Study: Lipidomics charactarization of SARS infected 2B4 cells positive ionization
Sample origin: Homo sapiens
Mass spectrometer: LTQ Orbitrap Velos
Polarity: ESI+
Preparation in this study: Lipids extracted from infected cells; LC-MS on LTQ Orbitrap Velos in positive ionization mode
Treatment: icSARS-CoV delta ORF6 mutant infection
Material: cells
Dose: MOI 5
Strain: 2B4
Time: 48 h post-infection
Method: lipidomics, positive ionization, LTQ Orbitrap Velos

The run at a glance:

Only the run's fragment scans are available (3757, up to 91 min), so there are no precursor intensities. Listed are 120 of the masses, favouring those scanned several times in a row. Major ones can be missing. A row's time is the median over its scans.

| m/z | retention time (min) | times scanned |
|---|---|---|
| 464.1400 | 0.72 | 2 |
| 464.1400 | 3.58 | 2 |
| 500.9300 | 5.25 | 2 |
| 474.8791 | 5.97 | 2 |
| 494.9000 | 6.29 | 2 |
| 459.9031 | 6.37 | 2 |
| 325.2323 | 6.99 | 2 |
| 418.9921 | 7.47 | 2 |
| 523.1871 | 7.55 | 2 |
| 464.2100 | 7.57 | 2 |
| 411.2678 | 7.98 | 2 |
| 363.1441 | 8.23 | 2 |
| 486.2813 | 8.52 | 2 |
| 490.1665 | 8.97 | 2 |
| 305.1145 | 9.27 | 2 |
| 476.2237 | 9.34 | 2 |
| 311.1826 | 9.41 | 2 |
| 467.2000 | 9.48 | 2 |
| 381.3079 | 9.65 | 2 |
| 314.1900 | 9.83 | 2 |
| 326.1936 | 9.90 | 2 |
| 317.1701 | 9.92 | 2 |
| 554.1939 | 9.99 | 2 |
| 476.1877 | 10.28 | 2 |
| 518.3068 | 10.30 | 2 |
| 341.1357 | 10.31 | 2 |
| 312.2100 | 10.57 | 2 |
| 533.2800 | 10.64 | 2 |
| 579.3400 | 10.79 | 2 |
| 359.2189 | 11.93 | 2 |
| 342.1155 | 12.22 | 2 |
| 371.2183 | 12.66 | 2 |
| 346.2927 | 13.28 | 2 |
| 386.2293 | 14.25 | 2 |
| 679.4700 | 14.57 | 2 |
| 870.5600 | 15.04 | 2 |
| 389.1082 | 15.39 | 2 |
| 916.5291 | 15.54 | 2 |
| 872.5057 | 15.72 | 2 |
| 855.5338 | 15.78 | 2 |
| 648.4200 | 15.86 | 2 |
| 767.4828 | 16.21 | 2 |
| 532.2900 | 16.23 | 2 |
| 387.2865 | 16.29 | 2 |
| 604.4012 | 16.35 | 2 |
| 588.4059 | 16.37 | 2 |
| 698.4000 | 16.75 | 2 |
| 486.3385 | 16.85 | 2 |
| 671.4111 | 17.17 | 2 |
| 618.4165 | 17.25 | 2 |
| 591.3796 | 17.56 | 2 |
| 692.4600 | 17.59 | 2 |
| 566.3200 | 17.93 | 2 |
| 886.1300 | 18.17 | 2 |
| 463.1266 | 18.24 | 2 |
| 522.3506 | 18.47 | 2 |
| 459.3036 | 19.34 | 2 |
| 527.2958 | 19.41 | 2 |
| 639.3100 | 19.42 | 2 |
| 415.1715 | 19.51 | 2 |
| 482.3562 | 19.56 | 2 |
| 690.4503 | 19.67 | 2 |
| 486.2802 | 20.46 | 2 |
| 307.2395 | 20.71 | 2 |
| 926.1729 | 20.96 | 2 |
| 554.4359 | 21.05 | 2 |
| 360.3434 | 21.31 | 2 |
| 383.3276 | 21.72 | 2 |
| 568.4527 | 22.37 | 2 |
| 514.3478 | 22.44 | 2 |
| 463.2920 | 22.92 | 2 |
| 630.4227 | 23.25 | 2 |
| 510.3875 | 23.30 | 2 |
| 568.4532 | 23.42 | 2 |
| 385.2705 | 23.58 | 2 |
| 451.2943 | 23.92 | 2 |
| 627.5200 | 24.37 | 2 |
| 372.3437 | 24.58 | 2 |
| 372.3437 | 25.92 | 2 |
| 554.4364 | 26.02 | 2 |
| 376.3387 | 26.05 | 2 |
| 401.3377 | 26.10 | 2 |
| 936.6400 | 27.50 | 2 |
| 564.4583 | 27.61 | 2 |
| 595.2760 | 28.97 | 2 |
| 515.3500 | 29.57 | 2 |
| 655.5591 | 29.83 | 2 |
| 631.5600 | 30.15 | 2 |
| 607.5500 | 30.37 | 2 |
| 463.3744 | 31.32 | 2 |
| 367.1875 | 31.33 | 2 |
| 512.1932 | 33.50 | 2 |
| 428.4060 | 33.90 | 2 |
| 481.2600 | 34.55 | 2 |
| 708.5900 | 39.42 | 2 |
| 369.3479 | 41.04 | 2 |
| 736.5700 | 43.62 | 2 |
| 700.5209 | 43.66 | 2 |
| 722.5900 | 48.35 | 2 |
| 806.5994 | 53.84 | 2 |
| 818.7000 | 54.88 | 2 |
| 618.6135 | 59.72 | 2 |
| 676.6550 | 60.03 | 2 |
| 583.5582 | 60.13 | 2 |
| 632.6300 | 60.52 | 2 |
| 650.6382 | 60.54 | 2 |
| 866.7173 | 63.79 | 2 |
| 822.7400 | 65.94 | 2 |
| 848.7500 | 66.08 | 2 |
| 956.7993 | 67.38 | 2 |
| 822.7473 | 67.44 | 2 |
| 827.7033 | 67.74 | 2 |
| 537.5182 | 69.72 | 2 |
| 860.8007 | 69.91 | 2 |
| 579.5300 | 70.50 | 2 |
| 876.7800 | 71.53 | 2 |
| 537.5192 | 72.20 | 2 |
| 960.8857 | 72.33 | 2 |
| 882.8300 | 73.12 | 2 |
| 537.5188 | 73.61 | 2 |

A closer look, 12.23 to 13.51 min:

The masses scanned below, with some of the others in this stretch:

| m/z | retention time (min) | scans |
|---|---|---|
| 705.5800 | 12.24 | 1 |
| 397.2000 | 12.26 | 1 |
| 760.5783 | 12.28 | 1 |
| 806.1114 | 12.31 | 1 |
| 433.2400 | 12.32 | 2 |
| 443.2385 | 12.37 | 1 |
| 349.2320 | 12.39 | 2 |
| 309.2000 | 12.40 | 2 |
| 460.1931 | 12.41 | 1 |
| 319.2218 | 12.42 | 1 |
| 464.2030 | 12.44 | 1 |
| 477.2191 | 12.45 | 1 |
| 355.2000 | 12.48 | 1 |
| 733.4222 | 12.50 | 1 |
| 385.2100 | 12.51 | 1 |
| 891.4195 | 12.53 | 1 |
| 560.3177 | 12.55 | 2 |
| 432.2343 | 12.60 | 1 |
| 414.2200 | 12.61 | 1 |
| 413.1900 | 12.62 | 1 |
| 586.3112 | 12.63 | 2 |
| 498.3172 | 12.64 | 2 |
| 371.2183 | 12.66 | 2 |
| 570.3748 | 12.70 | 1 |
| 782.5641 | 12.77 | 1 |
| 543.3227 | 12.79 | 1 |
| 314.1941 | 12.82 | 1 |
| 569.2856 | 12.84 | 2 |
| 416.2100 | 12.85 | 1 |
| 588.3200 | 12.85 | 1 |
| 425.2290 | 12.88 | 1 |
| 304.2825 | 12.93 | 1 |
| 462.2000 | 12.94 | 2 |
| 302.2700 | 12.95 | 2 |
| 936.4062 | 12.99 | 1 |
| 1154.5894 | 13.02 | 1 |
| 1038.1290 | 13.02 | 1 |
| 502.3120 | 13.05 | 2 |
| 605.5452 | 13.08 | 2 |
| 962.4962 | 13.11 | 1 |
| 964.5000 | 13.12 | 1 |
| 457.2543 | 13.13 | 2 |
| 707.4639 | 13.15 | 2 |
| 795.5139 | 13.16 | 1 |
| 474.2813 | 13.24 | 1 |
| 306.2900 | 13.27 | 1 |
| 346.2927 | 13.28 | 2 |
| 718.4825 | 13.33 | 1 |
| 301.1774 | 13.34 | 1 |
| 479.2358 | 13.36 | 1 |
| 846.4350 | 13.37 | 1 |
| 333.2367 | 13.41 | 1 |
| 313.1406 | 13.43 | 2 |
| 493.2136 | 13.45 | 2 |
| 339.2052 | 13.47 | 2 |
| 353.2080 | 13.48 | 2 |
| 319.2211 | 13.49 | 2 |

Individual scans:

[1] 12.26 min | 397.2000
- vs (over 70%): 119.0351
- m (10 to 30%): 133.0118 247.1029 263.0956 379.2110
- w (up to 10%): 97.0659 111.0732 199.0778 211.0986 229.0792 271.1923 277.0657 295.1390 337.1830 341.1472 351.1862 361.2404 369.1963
Ion formula probably C22H26FN4O2+. This scan alone may not settle the call.
Annotated peaks: m/z 263.0956 C17H12FN2+ loss of C5H14N2O2

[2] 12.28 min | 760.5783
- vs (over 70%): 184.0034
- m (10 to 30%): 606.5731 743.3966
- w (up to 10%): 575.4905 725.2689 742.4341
Ion formula probably C42H83NO8P+. This scan alone may not settle the call.

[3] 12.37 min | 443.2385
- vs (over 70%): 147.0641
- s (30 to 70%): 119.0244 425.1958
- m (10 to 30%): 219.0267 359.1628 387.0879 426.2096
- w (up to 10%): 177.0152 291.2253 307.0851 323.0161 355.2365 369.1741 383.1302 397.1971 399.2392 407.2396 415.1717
Ion formula probably C26H35O6+. This scan alone may not settle the call.
Annotated peaks: m/z 147.0641 C6H11O4+; m/z 219.0267 C11H7O5+; m/z 359.1628 C24H23O3+; m/z 397.1971 C24H29O5+ loss of C2H6O

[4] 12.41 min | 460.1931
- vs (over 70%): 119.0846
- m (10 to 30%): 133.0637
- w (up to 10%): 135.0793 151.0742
Formula only (level 4): C24H26O8, [M+NH4]+.
Annotated peaks: m/z 119.0846 C9H11+; m/z 133.0637 C9H9O+; m/z 151.0742 C9H11O2+

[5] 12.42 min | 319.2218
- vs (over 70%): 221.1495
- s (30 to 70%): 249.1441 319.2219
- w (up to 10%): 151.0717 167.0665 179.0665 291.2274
C18H32NaO3+; most likely C18H32O3 as [M+Na]+. No structure assigned. This scan alone may not settle the call.
Annotated peaks: m/z 167.0665 C7H12NaO3+ loss of C11H20; m/z 179.0665 C8H12NaO3+ loss of C10H20; m/z 221.1495 C12H22NaO2+ loss of C6H10O; m/z 249.1441 C13H22NaO3+ loss of C5H10; m/z 291.2274 C17H32NaO2+ loss of CO; m/z 319.2219 C18H32NaO3+ (precursor)

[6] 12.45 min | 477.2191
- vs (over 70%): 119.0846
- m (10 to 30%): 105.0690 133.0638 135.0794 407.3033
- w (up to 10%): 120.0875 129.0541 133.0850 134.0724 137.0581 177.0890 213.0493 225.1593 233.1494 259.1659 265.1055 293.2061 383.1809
Low-mass fragments fit 135.0794 C9H11O+, 133.0850 C6H13O3+, 119.0846 C9H11+, 105.0690 C8H9+.

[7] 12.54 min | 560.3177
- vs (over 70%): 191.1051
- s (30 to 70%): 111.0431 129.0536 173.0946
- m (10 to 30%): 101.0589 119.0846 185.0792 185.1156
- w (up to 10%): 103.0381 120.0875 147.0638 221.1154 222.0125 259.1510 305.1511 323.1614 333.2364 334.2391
C31H46NO8+; most likely C31H42O8 as [M+NH4]+. No structure assigned. Likely class: Benzene and substituted derivatives.
Annotated peaks: m/z 101.0589 C5H9O2+; m/z 103.0381 C4H7O3+; m/z 111.0431 C6H7O2+; m/z 119.0846 C9H11+; m/z 129.0536 C6H9O3+; m/z 173.0946 C12H13O+; m/z 185.0792 C9H13O4+; m/z 185.1156 C10H17O3+; m/z 191.1051 C12H15O2+; m/z 259.1510 C13H23O5+; m/z 305.1511 C21H21O2+; m/z 323.1614 C21H23O3+

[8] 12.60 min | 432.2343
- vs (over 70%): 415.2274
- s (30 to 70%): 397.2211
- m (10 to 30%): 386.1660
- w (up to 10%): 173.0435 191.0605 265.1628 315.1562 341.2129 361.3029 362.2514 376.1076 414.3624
Composition C24H34NO6+; not identified further. This scan alone may not settle the call. Much of the strong signal is not assigned to this ion.

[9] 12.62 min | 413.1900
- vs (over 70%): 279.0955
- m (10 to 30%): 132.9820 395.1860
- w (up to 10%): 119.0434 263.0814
Ion formula probably C24H29O6+. Possibly formed in the source. Much of the strong signal is not assigned to this ion.

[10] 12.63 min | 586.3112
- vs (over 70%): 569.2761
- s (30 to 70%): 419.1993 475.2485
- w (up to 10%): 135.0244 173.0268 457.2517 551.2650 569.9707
Composition C36H44NO6+; not identified further. This scan alone may not settle the call.

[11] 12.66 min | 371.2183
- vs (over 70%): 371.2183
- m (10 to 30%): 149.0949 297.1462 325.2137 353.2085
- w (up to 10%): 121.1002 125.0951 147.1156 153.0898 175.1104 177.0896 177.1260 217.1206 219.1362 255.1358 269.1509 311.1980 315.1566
Composition C23H31O4+; not identified further.
Annotated peaks: m/z 121.1002 C9H13+; m/z 125.0951 C8H13O+; m/z 147.1156 C11H15+; m/z 149.0949 C10H13O+; m/z 153.0898 C9H13O2+; m/z 175.1104 C12H15O+ loss of C11H16O3; m/z 177.0896 C11H13O2+ loss of C12H18O2; m/z 177.1260 C12H17O+ loss of C11H14O3; m/z 217.1206 C14H17O2+ loss of C9H14O2; m/z 219.1362 C14H19O2+ loss of C9H12O2; m/z 255.1358 C17H19O2+ loss of C6H12O2; m/z 269.1509 C18H21O2+ loss of C5H10O2; m/z 297.1462 C19H21O3+ loss of C4H10O; m/z 311.1980 C21H27O2+ loss of C2H4O2; m/z 315.1566 C19H23O4+ loss of C4H8; m/z 325.2137 C22H29O2+ loss of CH2O2; m/z 353.2085 C23H29O3+ loss of H2O; m/z 371.2183 C23H31O4+ (precursor)

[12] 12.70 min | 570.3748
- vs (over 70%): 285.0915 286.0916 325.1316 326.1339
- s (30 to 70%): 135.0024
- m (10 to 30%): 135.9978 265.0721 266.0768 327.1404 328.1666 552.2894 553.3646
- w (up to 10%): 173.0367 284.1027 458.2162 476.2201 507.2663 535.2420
Ion formula probably C34H52NO6+. This ion alone may not settle the call. Much of the strong signal is not assigned to this ion.

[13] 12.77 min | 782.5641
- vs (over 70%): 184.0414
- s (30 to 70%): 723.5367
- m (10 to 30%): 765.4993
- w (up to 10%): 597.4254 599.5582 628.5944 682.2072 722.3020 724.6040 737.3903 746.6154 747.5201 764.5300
Ion formula probably C44H81NO8P+.
Annotated peaks: m/z 599.5582 C37H75O5+ loss of C7H6NO3P

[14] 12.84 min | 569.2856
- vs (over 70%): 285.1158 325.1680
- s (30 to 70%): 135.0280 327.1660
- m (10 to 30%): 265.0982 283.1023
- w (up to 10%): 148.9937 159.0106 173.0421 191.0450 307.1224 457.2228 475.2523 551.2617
Ion formula probably C36H41O6+. This scan alone may not settle the call. Much of the strong signal is not assigned to this ion.

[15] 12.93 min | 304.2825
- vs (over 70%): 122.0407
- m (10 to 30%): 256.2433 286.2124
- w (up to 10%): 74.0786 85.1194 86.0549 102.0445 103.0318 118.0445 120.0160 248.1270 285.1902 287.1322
Ion formula probably C17H38NO3+. This scan alone may not settle the call. Much of the strong signal is not assigned to this ion.

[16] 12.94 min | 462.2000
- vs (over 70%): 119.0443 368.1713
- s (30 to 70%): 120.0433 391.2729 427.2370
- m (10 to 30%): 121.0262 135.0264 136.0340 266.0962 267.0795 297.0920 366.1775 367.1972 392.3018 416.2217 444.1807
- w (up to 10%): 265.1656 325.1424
Ion formula probably C26H28N3O5+. This scan alone may not settle the call.
Annotated peaks: m/z 119.0443 C3H7N2O3+; m/z 120.0433 C7H6NO+; m/z 121.0262 C5H3N3O+•; m/z 267.0795 C20H11O+ loss of C6H17N3O4; m/z 325.1424 C20H21O4+ loss of C6H7N3O; m/z 366.1775 C21H24N3O3+ loss of C5H4O2; m/z 368.1713 C24H22N3O+ loss of C2H6O4

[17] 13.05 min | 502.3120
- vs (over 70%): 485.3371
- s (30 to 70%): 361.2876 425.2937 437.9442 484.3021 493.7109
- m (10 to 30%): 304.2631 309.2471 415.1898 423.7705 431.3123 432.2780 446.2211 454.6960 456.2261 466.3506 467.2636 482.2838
Ion formula probably C29H44NO6+. This scan alone may not settle the call.

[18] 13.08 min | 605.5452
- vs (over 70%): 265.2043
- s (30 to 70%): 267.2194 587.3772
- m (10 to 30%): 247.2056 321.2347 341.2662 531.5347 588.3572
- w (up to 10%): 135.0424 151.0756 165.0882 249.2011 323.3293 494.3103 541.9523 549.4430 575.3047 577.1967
Composition C39H73O4+; not identified further. This scan alone may not settle the call.

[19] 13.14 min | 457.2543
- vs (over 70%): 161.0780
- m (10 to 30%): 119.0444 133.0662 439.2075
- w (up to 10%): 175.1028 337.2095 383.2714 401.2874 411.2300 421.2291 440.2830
Ion formula probably C27H37O6+. This scan alone may not settle the call. Much of the strong signal is not assigned to this ion.

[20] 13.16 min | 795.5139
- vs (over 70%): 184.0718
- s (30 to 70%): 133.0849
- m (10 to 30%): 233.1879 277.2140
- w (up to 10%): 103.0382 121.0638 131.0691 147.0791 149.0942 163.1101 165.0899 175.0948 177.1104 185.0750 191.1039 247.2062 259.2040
Low-mass fragments fit 133.0849 C6H13O3+, 121.0638 C8H9O+, 103.0382 C4H7O3+. Often a marker: 133.0849 (polyethylene glycol unit); isomers are possible.

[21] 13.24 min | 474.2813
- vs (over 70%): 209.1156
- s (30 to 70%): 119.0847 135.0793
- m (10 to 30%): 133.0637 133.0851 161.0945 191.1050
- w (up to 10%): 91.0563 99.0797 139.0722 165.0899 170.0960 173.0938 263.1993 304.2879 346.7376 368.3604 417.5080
C27H40NO6+; most likely C27H36O6 as [M+NH4]+. No structure assigned.
Annotated peaks: m/z 99.0797 C6H11O+; m/z 119.0847 C9H11+; m/z 133.0637 C9H9O+; m/z 135.0793 C9H11O+; m/z 161.0945 C11H13O+; m/z 165.0899 C10H13O2+; m/z 173.0938 C12H13O+; m/z 191.1050 C12H15O2+; m/z 209.1156 C12H17O3+; m/z 263.1993 C17H27O2+

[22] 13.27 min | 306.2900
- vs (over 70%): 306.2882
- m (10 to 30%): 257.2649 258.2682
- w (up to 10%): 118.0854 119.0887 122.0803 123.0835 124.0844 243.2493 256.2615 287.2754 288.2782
No annotation.

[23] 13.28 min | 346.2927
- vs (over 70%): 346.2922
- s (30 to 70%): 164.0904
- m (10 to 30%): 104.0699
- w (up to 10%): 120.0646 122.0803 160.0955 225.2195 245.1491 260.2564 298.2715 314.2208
C19H40NO4+; most likely C19H39NO4 as [M+H]+. No structure assigned.
Annotated peaks: m/z 104.0699 C4H10NO2+; m/z 122.0803 C4H12NO3+; m/z 160.0955 C7H14NO3+ loss of C12H26O; m/z 164.0904 C6H14NO4+ loss of C13H26; m/z 225.2195 C15H29O+ loss of C4H11NO3; m/z 260.2564 C15H34NO2+ loss of C4H6O2; m/z 346.2922 C19H40NO4+ (precursor)
Chance of each structure for C19H39NO4 [M+H]+: CCCCCCCCCCCCC[N+](CCO)(CCO)CC(=O)[O-] (in silico), p=0.15; other, p=0.85

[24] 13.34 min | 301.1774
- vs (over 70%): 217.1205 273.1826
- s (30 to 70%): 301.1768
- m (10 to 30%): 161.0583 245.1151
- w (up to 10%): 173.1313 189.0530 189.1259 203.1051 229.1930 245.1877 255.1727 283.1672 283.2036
Composition C19H25O3+; not identified further.
Annotated peaks: m/z 161.0583 C10H9O2+ loss of C9H16O; m/z 189.1259 C13H17O+ loss of C6H8O2; m/z 203.1051 C13H15O2+ loss of C6H10O; m/z 217.1205 C14H17O2+ loss of C5H8O; m/z 229.1930 C17H25+ loss of C2O3; m/z 245.1151 C15H17O3+ loss of C4H8; m/z 245.1877 C17H25O+ loss of C2O2; m/z 273.1826 C18H25O2+ loss of CO; m/z 283.1672 C19H23O2+ loss of H2O; m/z 301.1768 C19H25O3+ (precursor)

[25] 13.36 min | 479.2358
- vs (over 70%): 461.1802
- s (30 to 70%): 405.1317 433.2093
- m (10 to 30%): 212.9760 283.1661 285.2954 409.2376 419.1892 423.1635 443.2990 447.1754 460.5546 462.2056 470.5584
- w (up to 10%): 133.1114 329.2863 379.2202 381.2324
Ion formula probably C27H36NaO6+. This ion alone may not settle the call.

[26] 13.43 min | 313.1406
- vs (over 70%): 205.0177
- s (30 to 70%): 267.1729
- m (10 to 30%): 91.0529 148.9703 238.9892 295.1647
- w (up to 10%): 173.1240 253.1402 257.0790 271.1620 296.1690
Composition C19H21O4+; not identified further. This scan alone may not settle the call. Much of the strong signal is not assigned to this ion.

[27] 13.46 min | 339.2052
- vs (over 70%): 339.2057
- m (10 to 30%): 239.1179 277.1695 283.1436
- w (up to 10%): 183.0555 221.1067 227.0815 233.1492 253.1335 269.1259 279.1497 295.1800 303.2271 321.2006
Neutral losses: C4H8 to 283.1436. Tentative formulas, best first: C19H32O3P+, score 0.22; C20H32ClO2+, score 0.08.

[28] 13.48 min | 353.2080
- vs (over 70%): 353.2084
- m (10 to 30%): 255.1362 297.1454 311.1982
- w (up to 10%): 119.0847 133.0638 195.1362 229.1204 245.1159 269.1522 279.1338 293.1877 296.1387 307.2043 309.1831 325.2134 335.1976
Composition C23H29O3+; not identified further.
Annotated peaks: m/z 119.0847 C9H11+; m/z 133.0638 C9H9O+; m/z 195.1362 C12H19O2+ loss of C11H10O; m/z 229.1204 C15H17O2+ loss of C8H12O; m/z 245.1159 C15H17O3+ loss of C8H12; m/z 255.1362 C17H19O2+ loss of C6H10O; m/z 269.1522 C18H21O2+ loss of C5H8O; m/z 293.1877 C21H25O+ loss of C2H4O2; m/z 296.1387 C19H20O3+•; m/z 297.1454 C19H21O3+ loss of C4H8; m/z 309.1831 C21H25O2+ loss of C2H4O; m/z 311.1982 C21H27O2+ loss of C2H2O; m/z 325.2134 C22H29O2+ loss of CO; m/z 335.1976 C23H27O2+ loss of H2O; m/z 353.2084 C23H29O3+ (precursor)

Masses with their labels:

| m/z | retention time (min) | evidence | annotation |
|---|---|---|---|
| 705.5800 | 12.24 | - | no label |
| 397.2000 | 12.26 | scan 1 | tentatively C22H26FN4O2+ |
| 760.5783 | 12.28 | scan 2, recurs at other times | tentatively C42H83NO8P+ (perhaps background, or a peak's tail) |
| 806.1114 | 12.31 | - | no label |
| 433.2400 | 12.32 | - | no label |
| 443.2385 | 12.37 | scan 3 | tentatively C26H35O6+ |
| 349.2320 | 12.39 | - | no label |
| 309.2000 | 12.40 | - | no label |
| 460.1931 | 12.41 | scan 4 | probably C24H26O8 [M+NH4]+ |
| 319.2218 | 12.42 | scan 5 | probably C18H32O3 [M+Na]+ |
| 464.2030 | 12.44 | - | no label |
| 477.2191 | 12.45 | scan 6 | no label |
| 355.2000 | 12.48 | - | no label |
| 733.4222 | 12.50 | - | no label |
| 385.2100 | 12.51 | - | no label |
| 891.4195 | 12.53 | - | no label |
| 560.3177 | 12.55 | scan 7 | probably C31H42O8 [M+NH4]+ |
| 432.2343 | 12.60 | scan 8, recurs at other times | probably C24H34NO6+ (the spectrum may be mixed) (perhaps background, or a peak's tail) |
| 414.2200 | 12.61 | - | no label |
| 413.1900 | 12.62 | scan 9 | tentatively C24H29O6+ (the spectrum may be mixed) |
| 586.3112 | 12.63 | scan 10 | probably C36H44NO6+ |
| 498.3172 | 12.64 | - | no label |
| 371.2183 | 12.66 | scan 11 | C23H31O4+ |
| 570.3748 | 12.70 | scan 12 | tentatively C34H52NO6+ (the spectrum may be mixed) |
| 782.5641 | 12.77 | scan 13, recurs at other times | tentatively C44H81NO8P+ (perhaps background, or a peak's tail) |
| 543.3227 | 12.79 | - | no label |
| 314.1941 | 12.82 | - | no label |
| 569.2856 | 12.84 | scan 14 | tentatively C36H41O6+ (the spectrum may be mixed) |
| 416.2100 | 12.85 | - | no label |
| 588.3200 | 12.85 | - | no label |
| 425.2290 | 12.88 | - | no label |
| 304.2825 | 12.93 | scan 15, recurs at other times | tentatively C17H38NO3+ (the spectrum may be mixed) (perhaps background, or a peak's tail) |
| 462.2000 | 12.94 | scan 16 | tentatively C26H28N3O5+ |
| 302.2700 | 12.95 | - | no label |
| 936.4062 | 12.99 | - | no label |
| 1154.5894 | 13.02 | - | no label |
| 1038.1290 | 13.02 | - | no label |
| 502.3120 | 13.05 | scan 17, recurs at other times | tentatively C29H44NO6+ (perhaps background, or a peak's tail) |
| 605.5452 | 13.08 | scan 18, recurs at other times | probably C39H73O4+ (perhaps background, or a peak's tail) |
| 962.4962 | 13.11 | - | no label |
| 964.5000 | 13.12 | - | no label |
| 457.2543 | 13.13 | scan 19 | tentatively C27H37O6+ (the spectrum may be mixed) |
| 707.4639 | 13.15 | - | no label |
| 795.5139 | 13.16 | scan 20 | no label |
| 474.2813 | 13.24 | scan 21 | probably C27H36O6 [M+NH4]+ |
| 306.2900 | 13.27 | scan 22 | no label |
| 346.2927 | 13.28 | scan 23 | probably C19H39NO4 [M+H]+ |
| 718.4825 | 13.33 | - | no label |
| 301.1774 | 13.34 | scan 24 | C19H25O3+ |
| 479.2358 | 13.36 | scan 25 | tentatively C27H36NaO6+ |
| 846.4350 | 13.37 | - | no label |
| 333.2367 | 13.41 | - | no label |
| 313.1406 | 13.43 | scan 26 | probably C19H21O4+ (the spectrum may be mixed) |
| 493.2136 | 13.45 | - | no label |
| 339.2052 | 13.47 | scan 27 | no label |
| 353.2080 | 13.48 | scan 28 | C23H29O3+ |
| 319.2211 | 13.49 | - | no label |